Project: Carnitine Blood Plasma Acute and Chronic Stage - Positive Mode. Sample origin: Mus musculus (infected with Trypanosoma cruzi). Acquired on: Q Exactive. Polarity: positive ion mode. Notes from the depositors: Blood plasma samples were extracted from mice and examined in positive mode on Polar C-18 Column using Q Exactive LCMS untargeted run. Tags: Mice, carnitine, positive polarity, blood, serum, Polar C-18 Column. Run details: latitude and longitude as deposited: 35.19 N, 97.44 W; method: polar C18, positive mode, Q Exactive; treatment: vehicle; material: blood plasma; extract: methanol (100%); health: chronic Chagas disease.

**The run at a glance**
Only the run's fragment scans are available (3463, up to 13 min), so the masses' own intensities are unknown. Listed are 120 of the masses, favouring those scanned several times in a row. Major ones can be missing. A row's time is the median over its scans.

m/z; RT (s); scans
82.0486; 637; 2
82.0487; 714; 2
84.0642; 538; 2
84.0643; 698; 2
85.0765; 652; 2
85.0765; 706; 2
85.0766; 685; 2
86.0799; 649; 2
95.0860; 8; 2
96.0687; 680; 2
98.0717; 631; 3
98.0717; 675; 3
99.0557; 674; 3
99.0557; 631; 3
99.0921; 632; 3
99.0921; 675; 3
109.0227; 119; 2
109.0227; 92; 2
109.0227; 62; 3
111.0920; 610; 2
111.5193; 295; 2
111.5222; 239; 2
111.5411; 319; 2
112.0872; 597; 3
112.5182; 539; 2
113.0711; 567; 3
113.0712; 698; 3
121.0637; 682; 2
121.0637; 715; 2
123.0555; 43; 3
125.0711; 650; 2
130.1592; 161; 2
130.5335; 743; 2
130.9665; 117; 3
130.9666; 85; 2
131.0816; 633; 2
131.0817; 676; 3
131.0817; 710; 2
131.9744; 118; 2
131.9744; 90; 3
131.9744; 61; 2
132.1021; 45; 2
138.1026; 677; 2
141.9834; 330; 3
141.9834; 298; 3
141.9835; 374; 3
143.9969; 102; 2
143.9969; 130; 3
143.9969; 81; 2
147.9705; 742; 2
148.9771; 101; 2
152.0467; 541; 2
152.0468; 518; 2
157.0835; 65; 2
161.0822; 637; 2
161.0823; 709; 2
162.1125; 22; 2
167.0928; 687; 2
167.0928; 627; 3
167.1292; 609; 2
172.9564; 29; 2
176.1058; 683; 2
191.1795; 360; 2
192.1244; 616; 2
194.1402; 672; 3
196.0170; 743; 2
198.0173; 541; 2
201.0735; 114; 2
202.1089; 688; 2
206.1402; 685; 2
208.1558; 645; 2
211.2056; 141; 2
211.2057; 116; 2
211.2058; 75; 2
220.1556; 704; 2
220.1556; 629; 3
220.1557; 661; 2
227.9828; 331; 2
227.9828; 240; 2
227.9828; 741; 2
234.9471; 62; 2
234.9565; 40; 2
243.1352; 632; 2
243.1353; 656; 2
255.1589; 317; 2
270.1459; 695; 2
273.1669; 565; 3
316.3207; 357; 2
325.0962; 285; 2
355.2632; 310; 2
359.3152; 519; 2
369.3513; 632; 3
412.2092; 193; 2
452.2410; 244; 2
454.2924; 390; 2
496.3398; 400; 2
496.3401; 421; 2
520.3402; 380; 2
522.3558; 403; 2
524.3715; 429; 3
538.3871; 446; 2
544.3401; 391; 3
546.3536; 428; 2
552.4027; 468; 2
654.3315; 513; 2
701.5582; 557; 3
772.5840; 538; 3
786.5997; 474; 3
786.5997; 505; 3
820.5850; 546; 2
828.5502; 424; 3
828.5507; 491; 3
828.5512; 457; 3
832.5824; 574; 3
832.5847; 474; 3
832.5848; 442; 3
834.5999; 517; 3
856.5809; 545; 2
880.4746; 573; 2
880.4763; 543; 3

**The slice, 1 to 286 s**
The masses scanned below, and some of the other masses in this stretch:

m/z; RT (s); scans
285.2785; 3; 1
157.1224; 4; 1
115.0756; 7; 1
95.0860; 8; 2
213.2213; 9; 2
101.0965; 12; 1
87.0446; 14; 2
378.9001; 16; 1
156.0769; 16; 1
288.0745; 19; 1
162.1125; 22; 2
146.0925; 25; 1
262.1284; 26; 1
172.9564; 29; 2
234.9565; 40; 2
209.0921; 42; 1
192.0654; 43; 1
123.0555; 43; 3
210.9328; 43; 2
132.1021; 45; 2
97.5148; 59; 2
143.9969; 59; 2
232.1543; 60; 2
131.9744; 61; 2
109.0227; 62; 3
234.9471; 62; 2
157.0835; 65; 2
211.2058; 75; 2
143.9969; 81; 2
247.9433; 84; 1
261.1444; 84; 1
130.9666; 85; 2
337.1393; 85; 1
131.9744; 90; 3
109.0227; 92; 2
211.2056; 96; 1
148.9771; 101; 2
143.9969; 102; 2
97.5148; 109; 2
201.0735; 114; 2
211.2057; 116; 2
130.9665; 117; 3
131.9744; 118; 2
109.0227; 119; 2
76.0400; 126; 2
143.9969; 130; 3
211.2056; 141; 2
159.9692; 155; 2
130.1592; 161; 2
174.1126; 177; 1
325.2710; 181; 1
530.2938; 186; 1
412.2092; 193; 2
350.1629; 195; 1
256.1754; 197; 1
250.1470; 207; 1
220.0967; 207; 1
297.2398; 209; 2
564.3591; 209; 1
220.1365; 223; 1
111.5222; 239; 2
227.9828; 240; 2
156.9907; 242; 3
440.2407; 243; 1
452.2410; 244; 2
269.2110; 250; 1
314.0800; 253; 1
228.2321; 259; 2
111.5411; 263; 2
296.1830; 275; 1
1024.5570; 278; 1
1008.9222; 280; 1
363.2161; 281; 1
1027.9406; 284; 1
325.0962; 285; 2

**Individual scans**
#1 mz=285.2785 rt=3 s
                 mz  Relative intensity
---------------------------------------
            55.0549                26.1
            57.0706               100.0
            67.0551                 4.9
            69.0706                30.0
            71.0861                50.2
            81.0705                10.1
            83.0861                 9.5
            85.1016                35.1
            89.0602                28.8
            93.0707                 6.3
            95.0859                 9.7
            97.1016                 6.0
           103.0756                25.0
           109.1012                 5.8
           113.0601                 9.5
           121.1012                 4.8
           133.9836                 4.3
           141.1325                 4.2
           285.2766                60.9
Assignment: Formula C18H36O2, ion [M+H]+. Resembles Methyl heptadecanoate (CCCCCCCCCCCCCCCCC(=O)OC) but not peak for peak; possibly an isomer. In shorthand, FA 17:0 methyl ester. Chain, branch and double-bond positions are not determined. (Fatty Acyls).
Peaks:
m/z 57.0706 C4H9+
m/z 67.0551 C5H7+
m/z 69.0706 C5H9+
m/z 71.0861 C5H11+
m/z 81.0705 C6H9+
m/z 83.0861 C6H11+
m/z 95.0859 C7H11+
m/z 103.0756 C5H11O2+
m/z 285.2766 precursor

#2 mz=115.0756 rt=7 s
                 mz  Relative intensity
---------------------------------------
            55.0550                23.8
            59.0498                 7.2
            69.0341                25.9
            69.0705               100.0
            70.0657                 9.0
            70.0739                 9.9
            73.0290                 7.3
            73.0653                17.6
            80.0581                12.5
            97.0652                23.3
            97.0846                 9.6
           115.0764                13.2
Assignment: Likely formula C6H10O2 ([M+H]+, ion C6H11O2+). Class: Lactones.
Peaks:
m/z 55.0550 C4H7+ (loss of C2H4O2)
m/z 59.0498 C3H7O+ (loss of C3H4O)
m/z 69.0341 C4H5O+ (loss of C2H6O)
m/z 69.0705 C5H9+ (loss of CH2O2)
m/z 73.0290 C3H5O2+ (loss of C3H6)
m/z 73.0653 C4H9O+ (loss of C2H2O)
m/z 97.0652 C6H9O+ (loss of H2O)
m/z 115.0764 precursor

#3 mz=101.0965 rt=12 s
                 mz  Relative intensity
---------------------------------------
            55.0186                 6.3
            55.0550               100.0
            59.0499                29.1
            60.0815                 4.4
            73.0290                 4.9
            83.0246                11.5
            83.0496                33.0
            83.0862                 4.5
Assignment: Likely formula C6H12O ([M+H]+, ion C6H13O+).
Peaks:
m/z 55.0550 C4H7+ (loss of C2H6O)
m/z 59.0499 C3H7O+ (loss of C3H6)
m/z 83.0862 C6H11+ (loss of H2O)
Possible structures for C6H12O [M+H]+ (probability):
0.27 3-Hexen-1-ol, CCC=CCCO
0.07 1-hexen-3-ol, C=CC(O)CCC
0.06 Methyl isobutyl ketone, CC(=O)CC(C)C
0.05 3-Methyl-1-penten-3-ol, C=CC(C)(O)CC
0.55 not listed

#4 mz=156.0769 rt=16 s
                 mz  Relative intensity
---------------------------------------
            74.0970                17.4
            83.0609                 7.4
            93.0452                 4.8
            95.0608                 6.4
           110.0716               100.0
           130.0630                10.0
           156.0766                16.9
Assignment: Neutral formula C6H9N3O2 ([M+H]+); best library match histidine, SMILES OC(=O)C(N)Cc1cnc[nH]1.
Peaks:
m/z 83.0609 C4H7N2+ from *Cc1cnc[nH]1
m/z 93.0452 C5H5N2+ (loss of CH5NO2)
m/z 95.0608 C5H7N2+ (loss of CH3NO2)
m/z 110.0716 C5H8N3+ histidine immonium
m/z 156.0766 precursor

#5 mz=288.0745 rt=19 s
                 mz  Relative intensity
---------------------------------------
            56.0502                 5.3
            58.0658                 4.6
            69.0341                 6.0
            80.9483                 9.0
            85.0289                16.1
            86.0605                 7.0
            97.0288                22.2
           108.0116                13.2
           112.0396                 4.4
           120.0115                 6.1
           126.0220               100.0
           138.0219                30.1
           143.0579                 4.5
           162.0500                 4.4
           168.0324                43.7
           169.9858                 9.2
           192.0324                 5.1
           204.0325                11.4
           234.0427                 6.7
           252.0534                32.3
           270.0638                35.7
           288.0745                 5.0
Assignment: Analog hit: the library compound | O=S(=O)(O)CCNCC(O)C(O)C(O)CO | [M+H]+ | delta +27.9949 | +CO. Ion C8H18NO8S+, neutral C8H17NO8S. The scaffold is a hypothesis.
Peaks:
m/z 69.0341 C4H5O+
m/z 97.0288 C5H5O2+
m/z 108.0116 C2H6NO2S+
m/z 120.0115 C3H6NO2S+
m/z 126.0220 C2H8NO3S+
m/z 138.0219 C3H8NO3S+
m/z 168.0324 C4H10NO4S+
m/z 192.0324 C6H10NO4S+
m/z 204.0325 C7H10NO4S+
m/z 234.0427 C8H12NO5S+ (loss of 3 H2O)
m/z 252.0534 C8H14NO6S+ (loss of 2 H2O)
m/z 270.0638 C8H16NO7S+ (loss of H2O)
m/z 288.0745 precursor

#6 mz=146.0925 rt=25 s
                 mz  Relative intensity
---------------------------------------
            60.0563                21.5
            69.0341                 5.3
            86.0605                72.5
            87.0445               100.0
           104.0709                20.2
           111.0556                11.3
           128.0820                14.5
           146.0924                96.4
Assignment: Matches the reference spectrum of 4-guanidinobutanoic acid. Formula C5H11N3O2, ion [M+H]+, structure N=C(N)NCCCC(=O)O. Belongs to Organic acids and derivatives / Carboxylic acids and derivatives.
Peaks:
m/z 69.0341 C4H5O+ (loss of CH7N3O)
m/z 86.0605 C4H8NO+ (loss of CH4N2O)
m/z 87.0445 C4H7O2+ from *CCCC(=O)O
m/z 104.0709 C4H10NO2+ (loss of CH2N2)
m/z 111.0556 C5H7N2O+ (loss of H2O + NH3)
m/z 128.0820 C5H10N3O+ (loss of H2O)
m/z 146.0924 precursor

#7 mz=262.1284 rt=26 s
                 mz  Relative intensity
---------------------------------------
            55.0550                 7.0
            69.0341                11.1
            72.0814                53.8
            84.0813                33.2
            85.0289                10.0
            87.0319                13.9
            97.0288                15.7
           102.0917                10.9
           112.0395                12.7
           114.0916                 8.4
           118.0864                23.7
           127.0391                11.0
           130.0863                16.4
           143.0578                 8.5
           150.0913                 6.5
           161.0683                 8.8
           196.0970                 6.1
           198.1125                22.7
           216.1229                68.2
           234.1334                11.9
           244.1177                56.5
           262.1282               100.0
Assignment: The ion is C11H20NO6+. Class: Carboxylic acids and derivatives.
Peaks:
m/z 55.0550 C4H7+
m/z 69.0341 C4H5O+
m/z 72.0814 C4H10N+
m/z 84.0813 C5H10N+
m/z 85.0289 C4H5O2+
m/z 97.0288 C5H5O2+
m/z 102.0917 C5H12NO+
m/z 112.0395 C5H6NO2+
m/z 114.0916 C6H12NO+
m/z 118.0864 C5H12NO2+
m/z 127.0391 C6H7O3+
m/z 130.0863 C6H12NO2+
m/z 150.0913 C9H12NO+
m/z 196.0970 C10H14NO3+
m/z 198.1125 C10H16NO3+ (loss of CH2O2 + H2O)
m/z 216.1229 C10H18NO4+ (loss of CH2O2)
m/z 234.1334 C10H20NO5+ (loss of CO)
m/z 244.1177 C11H18NO5+ (loss of H2O)
m/z 262.1282 precursor

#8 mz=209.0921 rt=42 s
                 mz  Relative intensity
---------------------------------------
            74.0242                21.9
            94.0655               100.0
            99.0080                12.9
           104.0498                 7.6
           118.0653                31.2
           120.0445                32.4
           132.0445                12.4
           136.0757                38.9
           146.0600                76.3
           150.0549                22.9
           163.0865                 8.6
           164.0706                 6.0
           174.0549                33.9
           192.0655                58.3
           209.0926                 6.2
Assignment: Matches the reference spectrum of Kynurenine. Formula C10H12N2O3, ion [M+H]+, structure Nc1ccccc1C(=O)CC(N)C(=O)O. Class: Organic oxygen compounds / Organooxygen compounds.
Peaks:
m/z 74.0242 C2H4NO2+
m/z 94.0655 C6H8N+ from *c1ccccc1N
m/z 99.0080 C4H3O3+
m/z 104.0498 C7H6N+
m/z 118.0653 C8H8N+ (loss of C2H5NO3)
m/z 120.0445 C7H6NO+ from *C(=O)c1ccccc1N
m/z 132.0445 C8H6NO+ (loss of C2H7NO2)
m/z 136.0757 C8H10NO+ from *CC(=O)c1ccccc1N
m/z 146.0600 C9H8NO+ (loss of CH5NO2)
m/z 150.0549 C8H8NO2+ (loss of C2H5NO)
m/z 163.0865 C9H11N2O+ (loss of CH2O2)
m/z 164.0706 C9H10NO2+ (loss of CH3NO)
m/z 174.0549 C10H8NO2+ (loss of H2O + NH3)
m/z 192.0655 C10H10NO3+ (loss of NH3)
m/z 209.0926 precursor

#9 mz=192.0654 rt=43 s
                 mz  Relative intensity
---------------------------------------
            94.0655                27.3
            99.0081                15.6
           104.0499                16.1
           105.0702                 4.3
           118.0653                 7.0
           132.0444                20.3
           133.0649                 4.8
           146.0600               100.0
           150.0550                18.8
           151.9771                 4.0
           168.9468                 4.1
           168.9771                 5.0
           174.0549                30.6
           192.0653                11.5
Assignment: Elutes with scan 8, and together they fit one molecule, C10H12N2O3, as [M+H]+ there and [M+H-NH3]+ here. So this ion is probably C10H10NO3+.
Peaks:
m/z 94.0655 C6H8N+ (loss of C4H2O3)
m/z 99.0081 C4H3O3+ (loss of C6H7N)
m/z 104.0499 C7H6N+ (loss of C3H4O3)
m/z 105.0702 C8H9+ (loss of C2HNO3)
m/z 118.0653 C8H8N+ (loss of C2H2O3)
m/z 132.0444 C8H6NO+ (loss of C2H4O2)
m/z 133.0649 C9H9O+ (loss of CHNO2)
m/z 146.0600 C9H8NO+ (loss of CH2O2)
m/z 150.0550 C8H8NO2+ (loss of C2H2O)
m/z 174.0549 C10H8NO2+ (loss of H2O)
m/z 192.0653 precursor

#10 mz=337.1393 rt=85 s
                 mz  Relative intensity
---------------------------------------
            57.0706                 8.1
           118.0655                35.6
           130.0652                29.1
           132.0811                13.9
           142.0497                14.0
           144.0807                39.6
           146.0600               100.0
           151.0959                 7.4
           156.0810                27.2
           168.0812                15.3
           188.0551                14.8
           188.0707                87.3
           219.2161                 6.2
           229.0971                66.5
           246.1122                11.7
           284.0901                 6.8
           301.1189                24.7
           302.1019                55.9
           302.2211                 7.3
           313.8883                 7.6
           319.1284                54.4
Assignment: Likely formula C16H20N2O6 ([M+H]+, ion C16H21N2O6+).
Peaks:
m/z 57.0706 C4H9+
m/z 118.0655 C8H8N+
m/z 130.0652 C9H8N+
m/z 132.0811 C9H10N+
m/z 142.0497 C6H8NO3+
m/z 144.0807 C10H10N+
m/z 146.0600 C9H8NO+
m/z 156.0810 C11H10N+
m/z 168.0812 C12H10N+
m/z 188.0551 C7H10NO5+
m/z 188.0707 C11H10NO2+
m/z 229.0971 C13H13N2O2+
m/z 246.1122 C14H16NO3+ (loss of C2H5NO3)
m/z 301.1189 C16H17N2O4+ (loss of 2 H2O)
m/z 302.1019 C16H16NO5+ (loss of H2O + NH3)
m/z 319.1284 C16H19N2O5+ (loss of H2O)
Possible structures for C16H20N2O6 [M+H]+ (probability):
0.08 NC(Cc1cn(C2OCC(O)C(O)C2O)c2ccccc12)C(=O)O
0.08 NC(Cc1c(C2OCC(O)C(O)C2O)[nH]c2ccccc12)C(=O)O
0.05 NC(Cc1cn(C2OC(CO)C(O)C2O)c2ccccc12)C(=O)O (in silico)
0.05 O=C(O)C1Cc2c([nH]c3ccccc23)C(C(O)C(O)C(O)CO)N1
0.74 not listed

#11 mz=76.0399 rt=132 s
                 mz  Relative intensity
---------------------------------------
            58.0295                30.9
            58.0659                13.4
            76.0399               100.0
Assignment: Ion formula probably C2H6NO2+.
Peaks:
m/z 58.0295 C2H4NO+ (loss of H2O)
m/z 76.0399 precursor
Possible structures for C2H5NO2 [M+H]+ (probability):
0.10 Glycine, NCC(=O)O
0.04 2-hydroxyacetamide, NC(=O)CO
0.86 not listed

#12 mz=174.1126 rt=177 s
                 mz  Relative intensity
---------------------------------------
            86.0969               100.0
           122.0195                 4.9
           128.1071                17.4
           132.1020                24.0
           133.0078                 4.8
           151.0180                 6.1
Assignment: Likely formula C8H15NO3 ([M+H]+, ion C8H16NO3+). Class: Carboxylic acids and derivatives.
Peaks:
m/z 86.0969 C5H12N+ (loss of C3H4O3)
m/z 128.1071 C7H14NO+ (loss of CH2O2)
m/z 132.1020 C6H14NO2+ (loss of C2H2O)
Possible structures for C8H15NO3 [M+H]+ (probability):
0.19 N-acetyl-l-leucine, CC(=O)NC(CC(C)C)C(=O)O
0.12 N-Acetyl-allo-isoleucine, CCC(C)C(NC(C)=O)C(=O)O
0.10 N-acetyl-d-norleucine, CCCCC(NC(C)=O)C(=O)O
0.59 not listed

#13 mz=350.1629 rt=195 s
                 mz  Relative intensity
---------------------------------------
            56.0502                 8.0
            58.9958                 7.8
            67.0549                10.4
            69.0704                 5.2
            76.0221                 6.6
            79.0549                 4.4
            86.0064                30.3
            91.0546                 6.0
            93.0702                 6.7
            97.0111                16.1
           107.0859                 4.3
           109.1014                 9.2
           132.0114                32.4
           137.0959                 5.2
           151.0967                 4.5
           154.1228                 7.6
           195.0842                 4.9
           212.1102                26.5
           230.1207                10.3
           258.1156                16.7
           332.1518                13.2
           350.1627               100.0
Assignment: Likely formula C15H27NO6S ([M+H]+, ion C15H28NO6S+).
Peaks:
m/z 56.0502 C3H6N+
m/z 58.9958 C2H3S+
m/z 67.0549 C5H7+
m/z 69.0704 C5H9+
m/z 76.0221 C2H6NS+
m/z 79.0549 C6H7+
m/z 86.0064 C3H4NS+
m/z 91.0546 C7H7+
m/z 93.0702 C7H9+
m/z 97.0111 C5H5S+
m/z 107.0859 C8H11+
m/z 109.1014 C8H13+
m/z 132.0114 C4H6NO2S+
m/z 137.0959 C9H13O+
m/z 151.0967 C6H15O4+
m/z 154.1228 C9H16NO+
m/z 212.1102 C11H18NOS+
m/z 230.1207 C11H20NO2S+
m/z 258.1156 C12H20NO3S+ (loss of C3H8O3)
m/z 350.1627 precursor
Possible structures for C15H27NO6S [M+H]+ (probability):
0.22 O=C(CCCCCCCC1NC(C(=O)O)CS1)OCC(O)CO (in silico)
0.78 not listed

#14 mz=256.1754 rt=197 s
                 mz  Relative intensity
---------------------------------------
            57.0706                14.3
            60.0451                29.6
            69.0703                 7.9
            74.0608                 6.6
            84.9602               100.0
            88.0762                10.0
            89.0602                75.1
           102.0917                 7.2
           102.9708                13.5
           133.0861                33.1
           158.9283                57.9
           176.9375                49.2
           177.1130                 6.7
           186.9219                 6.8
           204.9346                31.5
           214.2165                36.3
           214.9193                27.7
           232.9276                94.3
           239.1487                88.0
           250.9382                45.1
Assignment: The ion is C10H26NO6+.

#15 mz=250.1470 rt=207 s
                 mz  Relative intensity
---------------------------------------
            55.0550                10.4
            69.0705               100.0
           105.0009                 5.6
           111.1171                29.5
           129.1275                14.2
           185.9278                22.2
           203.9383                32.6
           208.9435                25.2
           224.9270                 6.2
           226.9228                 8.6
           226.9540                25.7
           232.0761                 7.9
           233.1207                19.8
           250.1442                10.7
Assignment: The ion is C11H24NO3S+. Class: Carboxylic acids and derivatives.
Peaks:
m/z 55.0550 C4H7+
m/z 69.0705 C5H9+
m/z 105.0009 C3H5O2S+
m/z 111.1171 C8H15+
m/z 129.1275 C8H17O+
m/z 233.1207 C11H21O3S+ (loss of NH3)

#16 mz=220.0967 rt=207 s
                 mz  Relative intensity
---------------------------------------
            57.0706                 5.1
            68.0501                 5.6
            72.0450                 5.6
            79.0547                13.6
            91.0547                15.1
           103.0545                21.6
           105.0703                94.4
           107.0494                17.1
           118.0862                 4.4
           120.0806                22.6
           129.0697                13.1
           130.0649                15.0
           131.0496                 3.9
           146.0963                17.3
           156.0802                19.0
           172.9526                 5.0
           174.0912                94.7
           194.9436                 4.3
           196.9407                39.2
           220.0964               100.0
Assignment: The ion is C12H14NO3+. Class: Carboxylic acids and derivatives.
Peaks:
m/z 57.0706 C4H9+
m/z 68.0501 C4H6N+
m/z 72.0450 C3H6NO+
m/z 79.0547 C6H7+
m/z 91.0547 C7H7+
m/z 103.0545 C8H7+
m/z 105.0703 C8H9+
m/z 107.0494 C7H7O+
m/z 120.0806 C8H10N+
m/z 129.0697 C10H9+ (loss of C2H5NO3)
m/z 130.0649 C9H8N+ (loss of C3H6O3)
m/z 131.0496 C9H7O+ (loss of C3H7NO2)
m/z 146.0963 C10H12N+ (loss of C2H2O3)
m/z 156.0802 C11H10N+ (loss of CH2O2 + H2O)
m/z 174.0912 C11H12NO+ (loss of CH2O2)
m/z 220.0964 precursor

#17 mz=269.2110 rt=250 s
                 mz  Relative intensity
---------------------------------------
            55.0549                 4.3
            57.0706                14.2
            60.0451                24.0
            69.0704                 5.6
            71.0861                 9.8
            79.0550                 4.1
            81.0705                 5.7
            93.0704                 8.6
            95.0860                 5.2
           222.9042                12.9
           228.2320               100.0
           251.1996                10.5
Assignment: Ion formula probably C16H29O3+. Much of the strong signal is not assigned to this ion.

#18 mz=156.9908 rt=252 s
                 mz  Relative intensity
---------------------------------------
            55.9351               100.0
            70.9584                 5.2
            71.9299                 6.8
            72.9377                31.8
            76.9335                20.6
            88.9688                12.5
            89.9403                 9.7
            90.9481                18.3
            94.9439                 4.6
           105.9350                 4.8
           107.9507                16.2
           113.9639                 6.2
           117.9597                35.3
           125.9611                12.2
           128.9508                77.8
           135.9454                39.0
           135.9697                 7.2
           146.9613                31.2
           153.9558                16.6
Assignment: Reads as inorganic or metal-containing ion.

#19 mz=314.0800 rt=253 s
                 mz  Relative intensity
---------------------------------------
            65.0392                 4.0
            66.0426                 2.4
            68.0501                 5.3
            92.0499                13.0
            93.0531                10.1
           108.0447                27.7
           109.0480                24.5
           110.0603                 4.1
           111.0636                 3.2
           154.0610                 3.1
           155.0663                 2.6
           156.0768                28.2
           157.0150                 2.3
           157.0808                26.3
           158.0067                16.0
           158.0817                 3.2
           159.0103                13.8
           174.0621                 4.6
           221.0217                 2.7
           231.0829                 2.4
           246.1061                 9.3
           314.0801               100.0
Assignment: Small ions: 156.0768 C6H10N3O2+, 154.0610 C6H8N3O2+, 110.0603 C6H8NO+, 108.0447 C6H6NO+, 92.0499 C6H6N+, 68.0501 C4H6N+, 65.0392 C5H5+. No formula scored well. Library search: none.

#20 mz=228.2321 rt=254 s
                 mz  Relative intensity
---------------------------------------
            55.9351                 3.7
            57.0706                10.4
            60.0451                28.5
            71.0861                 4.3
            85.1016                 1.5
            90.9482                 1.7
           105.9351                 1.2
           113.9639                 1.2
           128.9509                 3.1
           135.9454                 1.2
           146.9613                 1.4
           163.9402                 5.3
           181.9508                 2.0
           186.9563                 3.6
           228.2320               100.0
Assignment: Likely formula C14H29NO ([M+H]+, ion C14H30NO+). This scan alone may not settle the call.
Peaks:
m/z 57.0706 C4H9+
m/z 60.0451 C2H6NO+
m/z 71.0861 C5H11+
m/z 85.1016 C6H13+
m/z 228.2320 precursor
Possible structures for C14H29NO [M+H]+ (probability):
0.43 N-dodecylacetamide, CCCCCCCCCCCCNC(C)=O
0.57 not listed

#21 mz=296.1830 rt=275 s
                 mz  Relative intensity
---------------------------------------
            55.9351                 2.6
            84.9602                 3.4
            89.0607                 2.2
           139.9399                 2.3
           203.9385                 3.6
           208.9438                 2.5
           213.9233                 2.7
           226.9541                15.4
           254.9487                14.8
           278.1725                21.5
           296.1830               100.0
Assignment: Losses from the precursor: H2O to 278.1725. Small ions: 89.0607 C4H9O2+. No formula scored well. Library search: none.

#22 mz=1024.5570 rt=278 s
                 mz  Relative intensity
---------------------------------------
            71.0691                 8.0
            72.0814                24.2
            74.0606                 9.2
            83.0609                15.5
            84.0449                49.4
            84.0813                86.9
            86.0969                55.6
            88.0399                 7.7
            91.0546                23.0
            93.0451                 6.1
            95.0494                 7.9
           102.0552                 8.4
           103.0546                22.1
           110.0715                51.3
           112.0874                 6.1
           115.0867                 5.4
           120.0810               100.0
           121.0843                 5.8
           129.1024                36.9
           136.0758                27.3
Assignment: Ion formula probably C48H74N13O12+.
Peaks:
m/z 72.0814 C4H10N+
m/z 74.0606 C3H8NO+
m/z 83.0609 C4H7N2+
m/z 84.0449 C4H6NO+
m/z 84.0813 C5H10N+
m/z 86.0969 C5H12N+
m/z 88.0399 C3H6NO2+
m/z 91.0546 C7H7+
m/z 93.0451 C5H5N2+
m/z 95.0494 C6H7O+
m/z 102.0552 C4H8NO2+
m/z 103.0546 C8H7+
m/z 110.0715 C5H8N3+
m/z 112.0874 C5H10N3+
m/z 115.0867 C5H11N2O+
m/z 120.0810 C8H10N+
m/z 129.1024 C6H13N2O+
m/z 136.0758 C8H10NO+

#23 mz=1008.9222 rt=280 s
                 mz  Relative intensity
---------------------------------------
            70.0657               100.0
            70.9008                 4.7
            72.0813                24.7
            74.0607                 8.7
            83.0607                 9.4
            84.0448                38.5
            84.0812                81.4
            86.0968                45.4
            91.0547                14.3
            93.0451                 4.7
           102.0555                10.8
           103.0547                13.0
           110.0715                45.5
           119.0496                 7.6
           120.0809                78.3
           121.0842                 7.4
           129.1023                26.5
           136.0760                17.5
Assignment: Small ions: 136.0760 C8H10NO+, 120.0809 C8H10N+, 110.0715 C5H8N3+, 103.0547 C8H7+, 102.0555 C4H8NO2+, 91.0547 C7H7+, 86.0968 C5H12N+, 84.0812 C5H10N+, 84.0448 C4H6NO+, 83.0607 C4H7N2+, 74.0607 C3H8NO+, 72.0813 C4H10N+, 70.0657 C4H8N+. Often a marker: 136.0760 (tyrosine immonium), 120.0809 (phenylalanine immonium), 110.0715 (histidine immonium); isomers are possible. No formula scored well. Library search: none.

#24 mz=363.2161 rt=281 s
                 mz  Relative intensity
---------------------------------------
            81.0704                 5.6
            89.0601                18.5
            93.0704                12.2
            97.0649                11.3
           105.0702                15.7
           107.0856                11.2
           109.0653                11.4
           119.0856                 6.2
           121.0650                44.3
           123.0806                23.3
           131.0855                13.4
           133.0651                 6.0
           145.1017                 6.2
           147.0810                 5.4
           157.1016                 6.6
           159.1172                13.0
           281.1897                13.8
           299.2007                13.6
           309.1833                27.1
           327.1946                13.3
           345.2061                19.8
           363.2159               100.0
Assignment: Likely formula C21H30O5 ([M+H]+, ion C21H31O5+). Class: Steroids and steroid derivatives.
Peaks:
m/z 81.0704 C6H9+
m/z 93.0704 C7H9+
m/z 97.0649 C6H9O+
m/z 105.0702 C8H9+
m/z 107.0856 C8H11+
m/z 109.0653 C7H9O+
m/z 119.0856 C9H11+
m/z 121.0650 C8H9O+
m/z 123.0806 C8H11O+
m/z 131.0855 C10H11+
m/z 133.0651 C9H9O+
m/z 145.1017 C11H13+
m/z 147.0810 C10H11O+
m/z 157.1016 C12H13+
m/z 159.1172 C12H15+
m/z 281.1897 C20H25O+
m/z 299.2007 C20H27O2+ (loss of CH2O2 + H2O)
m/z 345.2061 C21H29O4+ (loss of H2O)
m/z 363.2159 precursor
Possible structures for C21H30O5 [M+H]+ (probability):
0.13 Hydrocortisone, CC12CCC(=O)C=C1CCC1C2C(O)CC2(C)C1CCC2(O)C(=O)CO
0.07 6-Hydroxycorticosterone, CC12CCC(=O)C=C1C(O)CC1C2C(O)CC2(C)C(C(=O)CO)CCC12
0.06 CC12CCC(=O)C=C1CCC1C2C(O)CC2(C=O)C(C(O)CO)CCC12
0.05 CC12CCC(=O)C=C1CCC1C2C(O)CC2(C)C(C(=O)C(O)O)CCC12
0.69 not listed

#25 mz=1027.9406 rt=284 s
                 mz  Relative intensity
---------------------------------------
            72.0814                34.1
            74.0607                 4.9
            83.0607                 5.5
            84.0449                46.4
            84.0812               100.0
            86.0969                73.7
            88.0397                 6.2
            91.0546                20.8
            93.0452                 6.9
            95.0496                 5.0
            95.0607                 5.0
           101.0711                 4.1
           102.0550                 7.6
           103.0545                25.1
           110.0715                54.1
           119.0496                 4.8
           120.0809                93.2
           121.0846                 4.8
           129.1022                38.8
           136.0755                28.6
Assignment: Small ions: 120.0809 C8H10N+, 110.0715 C5H8N3+, 103.0545 C8H7+, 102.0550 C4H8NO2+, 95.0607 C5H7N2+, 93.0452 C5H5N2+, 91.0546 C7H7+, 88.0397 C3H6NO2+, 86.0969 C5H12N+, 84.0812 C5H10N+, 84.0449 C4H6NO+, 83.0607 C4H7N2+, 72.0814 C4H10N+. Often a marker: 120.0809 (phenylalanine immonium), 110.0715 (histidine immonium), 91.0546 (benzyl or tropylium); isomers are possible. No formula scored well. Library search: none.

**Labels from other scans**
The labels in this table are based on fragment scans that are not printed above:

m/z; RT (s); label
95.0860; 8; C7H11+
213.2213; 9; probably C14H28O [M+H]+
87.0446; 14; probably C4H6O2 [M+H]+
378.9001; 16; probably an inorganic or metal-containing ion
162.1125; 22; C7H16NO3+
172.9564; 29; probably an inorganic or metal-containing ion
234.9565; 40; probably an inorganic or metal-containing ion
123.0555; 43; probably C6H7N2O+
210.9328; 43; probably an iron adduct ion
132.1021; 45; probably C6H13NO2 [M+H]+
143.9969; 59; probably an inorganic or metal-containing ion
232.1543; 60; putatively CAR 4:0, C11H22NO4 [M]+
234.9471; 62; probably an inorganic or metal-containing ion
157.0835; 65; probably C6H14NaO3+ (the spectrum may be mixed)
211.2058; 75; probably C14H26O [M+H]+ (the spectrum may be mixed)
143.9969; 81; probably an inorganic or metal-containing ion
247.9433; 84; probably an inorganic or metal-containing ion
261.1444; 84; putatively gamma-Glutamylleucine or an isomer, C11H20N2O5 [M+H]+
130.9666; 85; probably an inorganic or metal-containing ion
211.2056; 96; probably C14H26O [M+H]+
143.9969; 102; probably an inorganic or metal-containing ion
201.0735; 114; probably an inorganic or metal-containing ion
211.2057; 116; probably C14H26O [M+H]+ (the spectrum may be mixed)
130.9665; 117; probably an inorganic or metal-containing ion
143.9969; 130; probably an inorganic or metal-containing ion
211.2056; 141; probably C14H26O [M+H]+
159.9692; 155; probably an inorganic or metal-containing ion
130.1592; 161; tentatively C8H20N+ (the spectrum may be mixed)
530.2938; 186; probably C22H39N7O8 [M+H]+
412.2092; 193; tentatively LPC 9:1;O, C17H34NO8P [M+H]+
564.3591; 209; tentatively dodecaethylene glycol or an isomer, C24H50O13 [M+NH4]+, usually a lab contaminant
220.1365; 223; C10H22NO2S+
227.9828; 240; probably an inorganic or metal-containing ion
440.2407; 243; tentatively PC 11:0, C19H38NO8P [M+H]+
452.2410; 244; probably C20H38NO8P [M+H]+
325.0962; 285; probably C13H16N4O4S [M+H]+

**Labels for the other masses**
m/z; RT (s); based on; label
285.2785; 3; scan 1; tentatively Methyl heptadecanoate or an isomer, C18H36O2 [M+H]+, often an added standard
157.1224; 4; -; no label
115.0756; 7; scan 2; probably C6H10O2 [M+H]+
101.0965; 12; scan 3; probably C6H12O [M+H]+
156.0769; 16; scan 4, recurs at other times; putatively histidine, C6H9N3O2 [M+H]+ (perhaps background, or a peak's tail)
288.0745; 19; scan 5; probably C8H17NO8S [M+H]+
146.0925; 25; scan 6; putatively 4-guanidinobutanoic acid, C5H11N3O2 [M+H]+
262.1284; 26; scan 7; C11H20NO6+
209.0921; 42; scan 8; putatively Kynurenine, C10H12N2O3 [M+H]+
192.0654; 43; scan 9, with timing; probably [M+H-NH3]+ of the molecule that gives 209.0921 (putatively Kynurenine)
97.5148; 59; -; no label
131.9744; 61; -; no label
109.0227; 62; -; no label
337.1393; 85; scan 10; probably C16H20N2O6 [M+H]+
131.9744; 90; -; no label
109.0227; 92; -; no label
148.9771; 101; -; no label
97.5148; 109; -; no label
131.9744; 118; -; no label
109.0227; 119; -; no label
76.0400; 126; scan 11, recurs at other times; tentatively C2H6NO2+ (perhaps background, or a peak's tail)
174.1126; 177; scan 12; probably C8H15NO3 [M+H]+
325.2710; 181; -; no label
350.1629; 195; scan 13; probably C15H27NO6S [M+H]+
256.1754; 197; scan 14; probably C10H26NO6+
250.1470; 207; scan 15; C11H24NO3S+
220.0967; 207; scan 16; C12H14NO3+
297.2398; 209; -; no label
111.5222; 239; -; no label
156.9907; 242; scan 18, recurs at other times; probably an inorganic or metal-containing ion (perhaps background, or a peak's tail)
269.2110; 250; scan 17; tentatively C16H29O3+ (the spectrum may be mixed)
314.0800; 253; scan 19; no label
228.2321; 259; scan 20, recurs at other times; probably C14H29NO [M+H]+ (perhaps background, or a peak's tail)
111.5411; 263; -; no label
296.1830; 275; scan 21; no label
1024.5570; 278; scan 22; tentatively C48H74N13O12+
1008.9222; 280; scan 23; no label
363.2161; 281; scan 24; probably C21H30O5 [M+H]+
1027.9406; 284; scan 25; no label

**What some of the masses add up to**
- At 42 s, 2 masses probably come from one molecule, putatively Kynurenine (C10H12N2O3): 209.0921 [M+H]+ and 192.0654 [M+H-NH3]+.